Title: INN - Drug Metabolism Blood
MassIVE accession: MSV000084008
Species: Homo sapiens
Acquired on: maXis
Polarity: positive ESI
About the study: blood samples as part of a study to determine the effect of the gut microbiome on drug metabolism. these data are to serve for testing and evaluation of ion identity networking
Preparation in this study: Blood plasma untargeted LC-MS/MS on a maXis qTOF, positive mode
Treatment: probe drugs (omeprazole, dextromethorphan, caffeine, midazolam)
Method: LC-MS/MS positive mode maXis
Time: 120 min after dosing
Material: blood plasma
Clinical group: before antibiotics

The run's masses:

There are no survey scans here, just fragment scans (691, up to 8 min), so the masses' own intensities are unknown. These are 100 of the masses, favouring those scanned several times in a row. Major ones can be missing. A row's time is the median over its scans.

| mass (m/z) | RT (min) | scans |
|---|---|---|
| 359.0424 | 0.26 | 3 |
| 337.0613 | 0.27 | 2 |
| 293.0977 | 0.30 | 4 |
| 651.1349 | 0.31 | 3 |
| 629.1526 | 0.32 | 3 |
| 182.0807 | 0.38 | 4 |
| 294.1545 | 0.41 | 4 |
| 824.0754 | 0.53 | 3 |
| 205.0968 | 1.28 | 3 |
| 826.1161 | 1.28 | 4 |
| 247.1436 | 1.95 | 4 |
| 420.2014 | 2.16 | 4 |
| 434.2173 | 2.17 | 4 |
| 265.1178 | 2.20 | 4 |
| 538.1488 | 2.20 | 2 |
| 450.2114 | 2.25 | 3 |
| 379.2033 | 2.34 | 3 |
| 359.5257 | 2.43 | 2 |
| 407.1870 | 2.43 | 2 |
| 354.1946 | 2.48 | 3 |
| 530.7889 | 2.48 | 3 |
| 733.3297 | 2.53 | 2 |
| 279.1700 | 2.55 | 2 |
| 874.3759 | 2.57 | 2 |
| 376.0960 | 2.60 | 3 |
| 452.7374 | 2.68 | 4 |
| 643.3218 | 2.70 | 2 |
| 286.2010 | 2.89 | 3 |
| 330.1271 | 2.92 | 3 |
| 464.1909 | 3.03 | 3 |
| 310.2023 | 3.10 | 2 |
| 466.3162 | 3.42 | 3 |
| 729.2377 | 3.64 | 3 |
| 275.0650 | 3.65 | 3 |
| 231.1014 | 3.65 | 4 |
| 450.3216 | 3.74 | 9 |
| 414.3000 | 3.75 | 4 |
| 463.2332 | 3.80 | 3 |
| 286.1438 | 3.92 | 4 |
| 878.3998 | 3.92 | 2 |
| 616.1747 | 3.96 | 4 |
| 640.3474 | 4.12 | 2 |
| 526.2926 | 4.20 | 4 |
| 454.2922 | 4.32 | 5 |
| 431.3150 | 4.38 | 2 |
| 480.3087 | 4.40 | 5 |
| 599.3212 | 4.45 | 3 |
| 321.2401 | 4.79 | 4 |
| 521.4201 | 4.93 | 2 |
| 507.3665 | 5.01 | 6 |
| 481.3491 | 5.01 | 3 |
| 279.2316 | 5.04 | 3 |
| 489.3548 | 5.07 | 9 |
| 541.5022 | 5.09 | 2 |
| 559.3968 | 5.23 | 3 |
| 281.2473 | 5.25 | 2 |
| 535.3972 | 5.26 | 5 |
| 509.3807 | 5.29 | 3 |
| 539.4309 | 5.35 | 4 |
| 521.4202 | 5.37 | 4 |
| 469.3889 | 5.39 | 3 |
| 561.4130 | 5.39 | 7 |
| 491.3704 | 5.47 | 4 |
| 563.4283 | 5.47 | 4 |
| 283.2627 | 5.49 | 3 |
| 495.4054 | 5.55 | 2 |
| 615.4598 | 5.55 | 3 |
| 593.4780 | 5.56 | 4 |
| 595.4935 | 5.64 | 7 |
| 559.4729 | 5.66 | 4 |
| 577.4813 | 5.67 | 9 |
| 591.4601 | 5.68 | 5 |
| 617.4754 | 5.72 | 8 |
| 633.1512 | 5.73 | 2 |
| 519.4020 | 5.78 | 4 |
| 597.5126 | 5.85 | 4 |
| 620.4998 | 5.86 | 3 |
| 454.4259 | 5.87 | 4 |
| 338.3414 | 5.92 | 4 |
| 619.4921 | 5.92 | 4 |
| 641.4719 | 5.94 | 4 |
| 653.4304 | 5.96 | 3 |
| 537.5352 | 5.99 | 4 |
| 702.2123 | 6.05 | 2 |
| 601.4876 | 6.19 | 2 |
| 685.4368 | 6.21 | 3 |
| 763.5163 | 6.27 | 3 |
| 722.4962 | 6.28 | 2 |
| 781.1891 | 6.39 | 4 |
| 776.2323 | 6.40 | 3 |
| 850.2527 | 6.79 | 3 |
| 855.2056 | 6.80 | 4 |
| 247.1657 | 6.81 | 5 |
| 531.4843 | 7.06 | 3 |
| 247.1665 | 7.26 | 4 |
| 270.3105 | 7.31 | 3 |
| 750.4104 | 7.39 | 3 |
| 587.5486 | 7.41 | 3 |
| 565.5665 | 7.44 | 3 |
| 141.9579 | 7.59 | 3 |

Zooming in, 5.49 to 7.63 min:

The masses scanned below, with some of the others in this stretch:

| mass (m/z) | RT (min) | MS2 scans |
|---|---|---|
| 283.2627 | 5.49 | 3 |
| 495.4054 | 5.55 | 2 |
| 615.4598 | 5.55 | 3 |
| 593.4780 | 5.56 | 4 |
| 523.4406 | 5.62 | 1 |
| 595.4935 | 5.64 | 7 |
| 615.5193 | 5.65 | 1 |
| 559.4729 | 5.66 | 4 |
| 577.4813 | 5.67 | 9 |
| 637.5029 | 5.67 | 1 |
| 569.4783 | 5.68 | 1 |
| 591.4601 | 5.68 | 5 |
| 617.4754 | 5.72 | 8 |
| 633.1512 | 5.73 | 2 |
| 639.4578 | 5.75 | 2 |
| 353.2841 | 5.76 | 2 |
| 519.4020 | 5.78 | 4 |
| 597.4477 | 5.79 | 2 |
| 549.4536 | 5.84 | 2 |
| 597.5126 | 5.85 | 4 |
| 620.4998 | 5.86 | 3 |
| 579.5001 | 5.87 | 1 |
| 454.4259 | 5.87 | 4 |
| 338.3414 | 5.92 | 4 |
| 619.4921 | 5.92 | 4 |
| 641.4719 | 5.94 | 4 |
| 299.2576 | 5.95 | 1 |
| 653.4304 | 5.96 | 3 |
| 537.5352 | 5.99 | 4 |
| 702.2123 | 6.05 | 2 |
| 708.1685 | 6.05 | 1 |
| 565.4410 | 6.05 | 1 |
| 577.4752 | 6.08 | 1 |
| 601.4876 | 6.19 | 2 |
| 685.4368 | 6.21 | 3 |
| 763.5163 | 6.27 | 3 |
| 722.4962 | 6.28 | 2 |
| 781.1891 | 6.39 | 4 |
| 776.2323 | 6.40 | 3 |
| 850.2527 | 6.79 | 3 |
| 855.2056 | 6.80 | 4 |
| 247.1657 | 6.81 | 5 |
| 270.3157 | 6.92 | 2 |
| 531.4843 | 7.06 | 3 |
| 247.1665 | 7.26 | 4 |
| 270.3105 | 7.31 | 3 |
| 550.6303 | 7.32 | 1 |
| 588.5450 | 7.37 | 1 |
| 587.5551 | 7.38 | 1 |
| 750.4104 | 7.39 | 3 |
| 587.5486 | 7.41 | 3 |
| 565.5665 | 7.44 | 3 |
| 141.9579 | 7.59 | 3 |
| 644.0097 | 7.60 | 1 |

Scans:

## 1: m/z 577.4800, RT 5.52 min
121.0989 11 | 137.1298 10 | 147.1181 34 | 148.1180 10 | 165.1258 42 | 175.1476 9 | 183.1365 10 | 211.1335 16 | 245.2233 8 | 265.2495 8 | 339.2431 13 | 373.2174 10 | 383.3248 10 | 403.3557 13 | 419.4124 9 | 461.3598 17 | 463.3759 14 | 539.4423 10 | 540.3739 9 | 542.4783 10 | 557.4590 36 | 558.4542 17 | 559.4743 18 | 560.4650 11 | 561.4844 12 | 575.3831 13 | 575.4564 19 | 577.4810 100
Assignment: Ion formula C36H65O5+; adduct and structure open. A better scan would help confirm this.

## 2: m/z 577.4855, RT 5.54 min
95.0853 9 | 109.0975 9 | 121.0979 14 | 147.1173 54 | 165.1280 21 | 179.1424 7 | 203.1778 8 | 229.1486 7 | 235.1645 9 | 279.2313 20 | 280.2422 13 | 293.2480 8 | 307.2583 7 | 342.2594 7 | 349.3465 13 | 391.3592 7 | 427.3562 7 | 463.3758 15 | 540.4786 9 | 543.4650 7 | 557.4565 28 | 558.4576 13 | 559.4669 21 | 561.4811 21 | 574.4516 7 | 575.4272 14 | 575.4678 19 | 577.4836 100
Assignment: By mass alone: 95.0853 C7H11+.

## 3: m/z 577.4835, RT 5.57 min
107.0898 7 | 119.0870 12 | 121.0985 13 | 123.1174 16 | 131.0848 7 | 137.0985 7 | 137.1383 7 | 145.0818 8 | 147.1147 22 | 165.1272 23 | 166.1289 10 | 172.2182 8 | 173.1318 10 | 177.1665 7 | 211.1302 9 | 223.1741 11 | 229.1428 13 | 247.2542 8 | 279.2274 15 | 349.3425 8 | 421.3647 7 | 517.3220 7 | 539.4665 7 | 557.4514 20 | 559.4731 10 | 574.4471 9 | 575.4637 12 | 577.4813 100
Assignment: Ion formula C36H65O5+; adduct and structure open. A better scan would help confirm this.

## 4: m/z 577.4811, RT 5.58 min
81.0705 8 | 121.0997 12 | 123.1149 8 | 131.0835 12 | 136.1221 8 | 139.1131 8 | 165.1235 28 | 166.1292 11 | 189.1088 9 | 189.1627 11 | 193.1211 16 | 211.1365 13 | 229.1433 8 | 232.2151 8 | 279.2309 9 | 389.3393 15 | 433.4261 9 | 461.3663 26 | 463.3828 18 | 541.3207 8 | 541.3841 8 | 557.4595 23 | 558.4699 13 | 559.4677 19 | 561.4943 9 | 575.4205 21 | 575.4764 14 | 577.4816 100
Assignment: Tentative composition C36H65O5+. A better scan would help confirm this.

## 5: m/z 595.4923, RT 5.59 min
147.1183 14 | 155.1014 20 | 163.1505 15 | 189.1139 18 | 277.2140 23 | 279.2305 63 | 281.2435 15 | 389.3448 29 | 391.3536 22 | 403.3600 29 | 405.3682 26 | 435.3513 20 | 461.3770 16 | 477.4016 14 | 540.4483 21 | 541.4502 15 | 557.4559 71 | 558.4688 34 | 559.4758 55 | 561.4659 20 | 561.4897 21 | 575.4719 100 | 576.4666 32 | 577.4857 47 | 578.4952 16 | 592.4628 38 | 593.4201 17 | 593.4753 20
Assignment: Tentative composition C36H67O6+.

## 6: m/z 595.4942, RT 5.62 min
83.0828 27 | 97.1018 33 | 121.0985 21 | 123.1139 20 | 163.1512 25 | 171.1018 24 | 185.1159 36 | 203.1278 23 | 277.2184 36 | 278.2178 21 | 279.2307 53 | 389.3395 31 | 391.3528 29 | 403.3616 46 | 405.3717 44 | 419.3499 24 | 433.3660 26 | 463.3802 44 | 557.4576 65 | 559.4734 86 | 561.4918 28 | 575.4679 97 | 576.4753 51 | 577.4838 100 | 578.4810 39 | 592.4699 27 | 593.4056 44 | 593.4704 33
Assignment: Tentative composition C36H67O6+. A better scan would help confirm this.

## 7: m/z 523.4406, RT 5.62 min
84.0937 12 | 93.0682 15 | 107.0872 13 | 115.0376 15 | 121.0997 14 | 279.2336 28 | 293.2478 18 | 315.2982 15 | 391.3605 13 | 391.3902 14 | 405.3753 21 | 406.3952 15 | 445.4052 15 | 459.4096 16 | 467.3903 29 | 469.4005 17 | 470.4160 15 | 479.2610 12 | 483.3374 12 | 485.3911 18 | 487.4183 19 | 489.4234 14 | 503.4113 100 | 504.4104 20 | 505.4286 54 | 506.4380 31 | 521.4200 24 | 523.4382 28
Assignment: Neutral losses: H2O to 505.4286, 2 H2O to 487.4183.

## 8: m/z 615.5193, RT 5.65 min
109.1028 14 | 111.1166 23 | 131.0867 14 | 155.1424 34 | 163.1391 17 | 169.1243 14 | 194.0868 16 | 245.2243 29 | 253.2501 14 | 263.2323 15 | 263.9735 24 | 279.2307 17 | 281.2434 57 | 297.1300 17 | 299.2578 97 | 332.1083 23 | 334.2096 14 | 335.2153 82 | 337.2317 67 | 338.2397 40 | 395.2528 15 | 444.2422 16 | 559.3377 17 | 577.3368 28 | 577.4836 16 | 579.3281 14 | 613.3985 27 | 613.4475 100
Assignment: By mass alone: 155.1424 C10H19O+, 111.1166 C8H15+.

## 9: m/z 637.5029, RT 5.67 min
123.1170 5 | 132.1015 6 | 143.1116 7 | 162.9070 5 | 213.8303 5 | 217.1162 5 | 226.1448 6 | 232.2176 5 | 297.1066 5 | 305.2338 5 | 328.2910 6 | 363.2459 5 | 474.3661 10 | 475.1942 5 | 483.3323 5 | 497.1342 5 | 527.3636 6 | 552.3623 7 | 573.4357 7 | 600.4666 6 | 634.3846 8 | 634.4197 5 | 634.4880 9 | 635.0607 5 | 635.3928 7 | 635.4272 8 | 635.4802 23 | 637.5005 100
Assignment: By mass alone: 132.1015 C6H14NO2+, 123.1170 C9H15+.

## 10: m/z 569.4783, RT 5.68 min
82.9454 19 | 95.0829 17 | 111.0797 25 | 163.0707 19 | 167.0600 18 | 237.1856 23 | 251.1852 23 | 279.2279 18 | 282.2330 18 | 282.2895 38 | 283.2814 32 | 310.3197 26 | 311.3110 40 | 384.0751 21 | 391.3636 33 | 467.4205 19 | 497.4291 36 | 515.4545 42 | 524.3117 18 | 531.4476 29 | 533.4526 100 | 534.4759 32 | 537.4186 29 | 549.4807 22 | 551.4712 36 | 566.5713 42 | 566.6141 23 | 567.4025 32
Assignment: Tentative composition C34H65O6+. A better scan would help confirm this.

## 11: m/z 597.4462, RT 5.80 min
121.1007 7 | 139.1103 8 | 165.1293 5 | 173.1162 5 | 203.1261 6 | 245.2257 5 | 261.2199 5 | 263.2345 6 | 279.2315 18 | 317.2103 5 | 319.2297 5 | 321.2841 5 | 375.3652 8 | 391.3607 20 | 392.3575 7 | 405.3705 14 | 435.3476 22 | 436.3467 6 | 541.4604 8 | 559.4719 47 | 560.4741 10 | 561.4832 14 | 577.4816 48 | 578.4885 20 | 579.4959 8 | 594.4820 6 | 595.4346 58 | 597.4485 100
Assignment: By mass alone: 121.1007 C9H13+.

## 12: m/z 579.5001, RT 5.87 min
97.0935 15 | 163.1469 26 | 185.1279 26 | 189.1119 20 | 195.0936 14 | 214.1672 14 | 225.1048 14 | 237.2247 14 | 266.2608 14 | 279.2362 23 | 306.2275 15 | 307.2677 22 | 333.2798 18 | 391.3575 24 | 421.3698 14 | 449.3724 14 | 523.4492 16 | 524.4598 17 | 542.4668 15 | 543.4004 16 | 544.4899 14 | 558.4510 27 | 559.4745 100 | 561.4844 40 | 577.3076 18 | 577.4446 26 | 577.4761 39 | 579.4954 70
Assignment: Tentative composition C36H67O5+. A better scan would help confirm this. Much of the strong signal is not assigned to this ion.

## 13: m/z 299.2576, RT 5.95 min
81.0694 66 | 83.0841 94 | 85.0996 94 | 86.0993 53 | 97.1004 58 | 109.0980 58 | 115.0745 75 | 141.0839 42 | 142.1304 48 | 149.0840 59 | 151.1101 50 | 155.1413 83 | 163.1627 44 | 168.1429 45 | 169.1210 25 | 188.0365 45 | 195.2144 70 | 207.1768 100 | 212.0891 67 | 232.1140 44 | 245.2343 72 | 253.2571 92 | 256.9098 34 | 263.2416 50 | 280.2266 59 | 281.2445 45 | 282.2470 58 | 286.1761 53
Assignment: Ion formula C18H35O3+; adduct and structure open.

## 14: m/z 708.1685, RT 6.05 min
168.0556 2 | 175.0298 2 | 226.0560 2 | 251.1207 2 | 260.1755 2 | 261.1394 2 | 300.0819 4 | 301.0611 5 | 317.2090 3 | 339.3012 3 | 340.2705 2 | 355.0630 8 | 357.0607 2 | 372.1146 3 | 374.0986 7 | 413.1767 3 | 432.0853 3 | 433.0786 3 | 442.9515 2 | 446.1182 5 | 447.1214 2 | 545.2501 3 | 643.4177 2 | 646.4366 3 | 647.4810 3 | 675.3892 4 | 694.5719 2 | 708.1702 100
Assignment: By mass alone: 168.0556 C10H6N3+.

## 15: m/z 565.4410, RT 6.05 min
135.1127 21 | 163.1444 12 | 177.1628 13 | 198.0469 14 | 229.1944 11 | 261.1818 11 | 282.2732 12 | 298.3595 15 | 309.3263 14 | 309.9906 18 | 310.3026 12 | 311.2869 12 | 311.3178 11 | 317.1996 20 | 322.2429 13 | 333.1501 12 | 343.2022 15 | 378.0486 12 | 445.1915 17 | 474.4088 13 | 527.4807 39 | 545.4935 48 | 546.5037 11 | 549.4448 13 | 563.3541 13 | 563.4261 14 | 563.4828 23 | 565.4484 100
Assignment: By mass alone: 135.1127 C5H15N2O2+.

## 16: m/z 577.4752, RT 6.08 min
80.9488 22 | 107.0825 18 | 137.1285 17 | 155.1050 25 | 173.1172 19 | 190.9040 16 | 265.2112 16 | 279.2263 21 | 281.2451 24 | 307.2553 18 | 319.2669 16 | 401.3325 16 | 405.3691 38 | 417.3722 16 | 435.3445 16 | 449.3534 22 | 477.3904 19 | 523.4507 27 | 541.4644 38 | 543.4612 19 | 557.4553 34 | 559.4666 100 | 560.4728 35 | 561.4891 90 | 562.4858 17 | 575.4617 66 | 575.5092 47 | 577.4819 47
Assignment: By mass alone: 173.1172 C9H17O3+.

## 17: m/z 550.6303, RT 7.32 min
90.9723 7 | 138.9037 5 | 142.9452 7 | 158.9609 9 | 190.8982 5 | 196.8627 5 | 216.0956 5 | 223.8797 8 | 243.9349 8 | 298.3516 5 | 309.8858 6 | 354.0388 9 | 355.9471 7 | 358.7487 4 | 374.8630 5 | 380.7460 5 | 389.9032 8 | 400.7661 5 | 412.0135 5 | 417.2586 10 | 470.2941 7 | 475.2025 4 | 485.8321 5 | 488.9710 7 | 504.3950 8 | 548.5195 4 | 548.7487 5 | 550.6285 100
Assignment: Reads as inorganic or metal-containing ion. Confidence 0.65.

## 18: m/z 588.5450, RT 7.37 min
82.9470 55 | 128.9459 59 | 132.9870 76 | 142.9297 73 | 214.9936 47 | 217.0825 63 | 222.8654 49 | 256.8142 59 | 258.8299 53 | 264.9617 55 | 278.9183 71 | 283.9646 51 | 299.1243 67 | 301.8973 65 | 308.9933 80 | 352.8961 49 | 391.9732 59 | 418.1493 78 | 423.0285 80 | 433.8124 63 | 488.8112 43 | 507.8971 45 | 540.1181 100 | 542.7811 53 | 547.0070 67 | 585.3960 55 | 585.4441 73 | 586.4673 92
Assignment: Reads as inorganic or metal-containing ion. Confidence 0.65.

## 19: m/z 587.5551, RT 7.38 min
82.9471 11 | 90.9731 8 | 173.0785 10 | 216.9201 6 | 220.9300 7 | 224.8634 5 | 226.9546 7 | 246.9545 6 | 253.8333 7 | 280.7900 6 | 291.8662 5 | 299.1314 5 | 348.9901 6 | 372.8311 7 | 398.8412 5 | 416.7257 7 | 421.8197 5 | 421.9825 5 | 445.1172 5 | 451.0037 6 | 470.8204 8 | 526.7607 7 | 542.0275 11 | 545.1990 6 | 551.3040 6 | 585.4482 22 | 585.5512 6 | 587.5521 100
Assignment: Reads as inorganic or metal-containing ion. Confidence 0.65.

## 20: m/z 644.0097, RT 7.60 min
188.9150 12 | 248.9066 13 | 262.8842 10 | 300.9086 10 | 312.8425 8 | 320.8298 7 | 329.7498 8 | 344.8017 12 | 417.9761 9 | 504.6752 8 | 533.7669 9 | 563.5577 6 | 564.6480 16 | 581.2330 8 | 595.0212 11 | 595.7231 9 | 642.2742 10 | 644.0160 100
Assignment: Reads as inorganic or metal-containing ion. Confidence 0.65.

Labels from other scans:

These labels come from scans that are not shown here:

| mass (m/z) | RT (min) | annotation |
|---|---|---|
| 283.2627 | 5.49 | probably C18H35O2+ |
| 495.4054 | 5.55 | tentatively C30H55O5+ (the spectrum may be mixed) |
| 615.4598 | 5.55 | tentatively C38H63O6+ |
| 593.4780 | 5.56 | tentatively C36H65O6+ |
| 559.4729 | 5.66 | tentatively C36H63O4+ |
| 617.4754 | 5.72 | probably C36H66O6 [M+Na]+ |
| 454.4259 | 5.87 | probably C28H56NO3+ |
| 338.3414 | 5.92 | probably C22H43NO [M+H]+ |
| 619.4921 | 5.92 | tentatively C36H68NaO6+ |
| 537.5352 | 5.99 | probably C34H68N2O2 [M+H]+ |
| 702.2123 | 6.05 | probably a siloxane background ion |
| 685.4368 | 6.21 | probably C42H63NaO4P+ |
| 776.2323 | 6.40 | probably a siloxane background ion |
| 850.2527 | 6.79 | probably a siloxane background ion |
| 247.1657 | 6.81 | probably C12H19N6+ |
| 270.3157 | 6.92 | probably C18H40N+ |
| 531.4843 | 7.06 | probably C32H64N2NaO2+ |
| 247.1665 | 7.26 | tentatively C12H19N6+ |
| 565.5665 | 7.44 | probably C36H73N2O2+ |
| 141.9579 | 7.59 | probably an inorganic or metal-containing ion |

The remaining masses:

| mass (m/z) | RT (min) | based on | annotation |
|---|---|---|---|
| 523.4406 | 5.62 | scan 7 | not assigned |
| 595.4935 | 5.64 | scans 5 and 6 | tentatively C36H67O6+ |
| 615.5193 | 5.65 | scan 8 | not assigned |
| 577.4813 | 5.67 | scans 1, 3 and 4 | probably C36H65O5+ |
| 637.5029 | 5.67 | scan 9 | not assigned |
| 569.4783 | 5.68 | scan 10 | tentatively C34H65O6+ |
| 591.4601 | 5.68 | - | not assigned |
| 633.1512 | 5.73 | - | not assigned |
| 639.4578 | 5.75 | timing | probably [M+2Na-H]+ of the molecule that gives 617.4754 (C36H66O6) |
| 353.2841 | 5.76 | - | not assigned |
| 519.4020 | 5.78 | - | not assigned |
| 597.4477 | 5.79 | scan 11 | not assigned |
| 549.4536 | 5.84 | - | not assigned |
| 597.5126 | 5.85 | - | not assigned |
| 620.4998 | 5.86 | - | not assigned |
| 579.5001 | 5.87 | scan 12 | tentatively C36H67O5+ (the spectrum may be mixed) |
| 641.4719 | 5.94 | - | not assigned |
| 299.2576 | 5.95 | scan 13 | probably C18H35O3+ |
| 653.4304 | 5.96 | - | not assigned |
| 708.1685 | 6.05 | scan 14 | not assigned |
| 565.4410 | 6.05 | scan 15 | not assigned |
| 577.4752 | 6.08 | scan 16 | not assigned |
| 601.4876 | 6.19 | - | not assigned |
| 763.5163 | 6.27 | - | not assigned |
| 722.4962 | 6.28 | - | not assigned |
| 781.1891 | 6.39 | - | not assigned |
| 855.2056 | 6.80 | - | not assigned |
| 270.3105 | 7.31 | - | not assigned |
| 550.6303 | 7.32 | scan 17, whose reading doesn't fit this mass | not assigned |
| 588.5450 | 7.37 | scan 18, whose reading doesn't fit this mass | not assigned |
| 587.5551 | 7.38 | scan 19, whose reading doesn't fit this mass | not assigned |
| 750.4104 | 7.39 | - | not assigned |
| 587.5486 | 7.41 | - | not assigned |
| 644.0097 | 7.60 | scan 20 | probably an inorganic or metal-containing ion |

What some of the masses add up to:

- At 5.72 min, 2 masses probably come from one molecule, C36H66O6: 617.4754 [M+Na]+ and 639.4578 [M+2Na-H]+.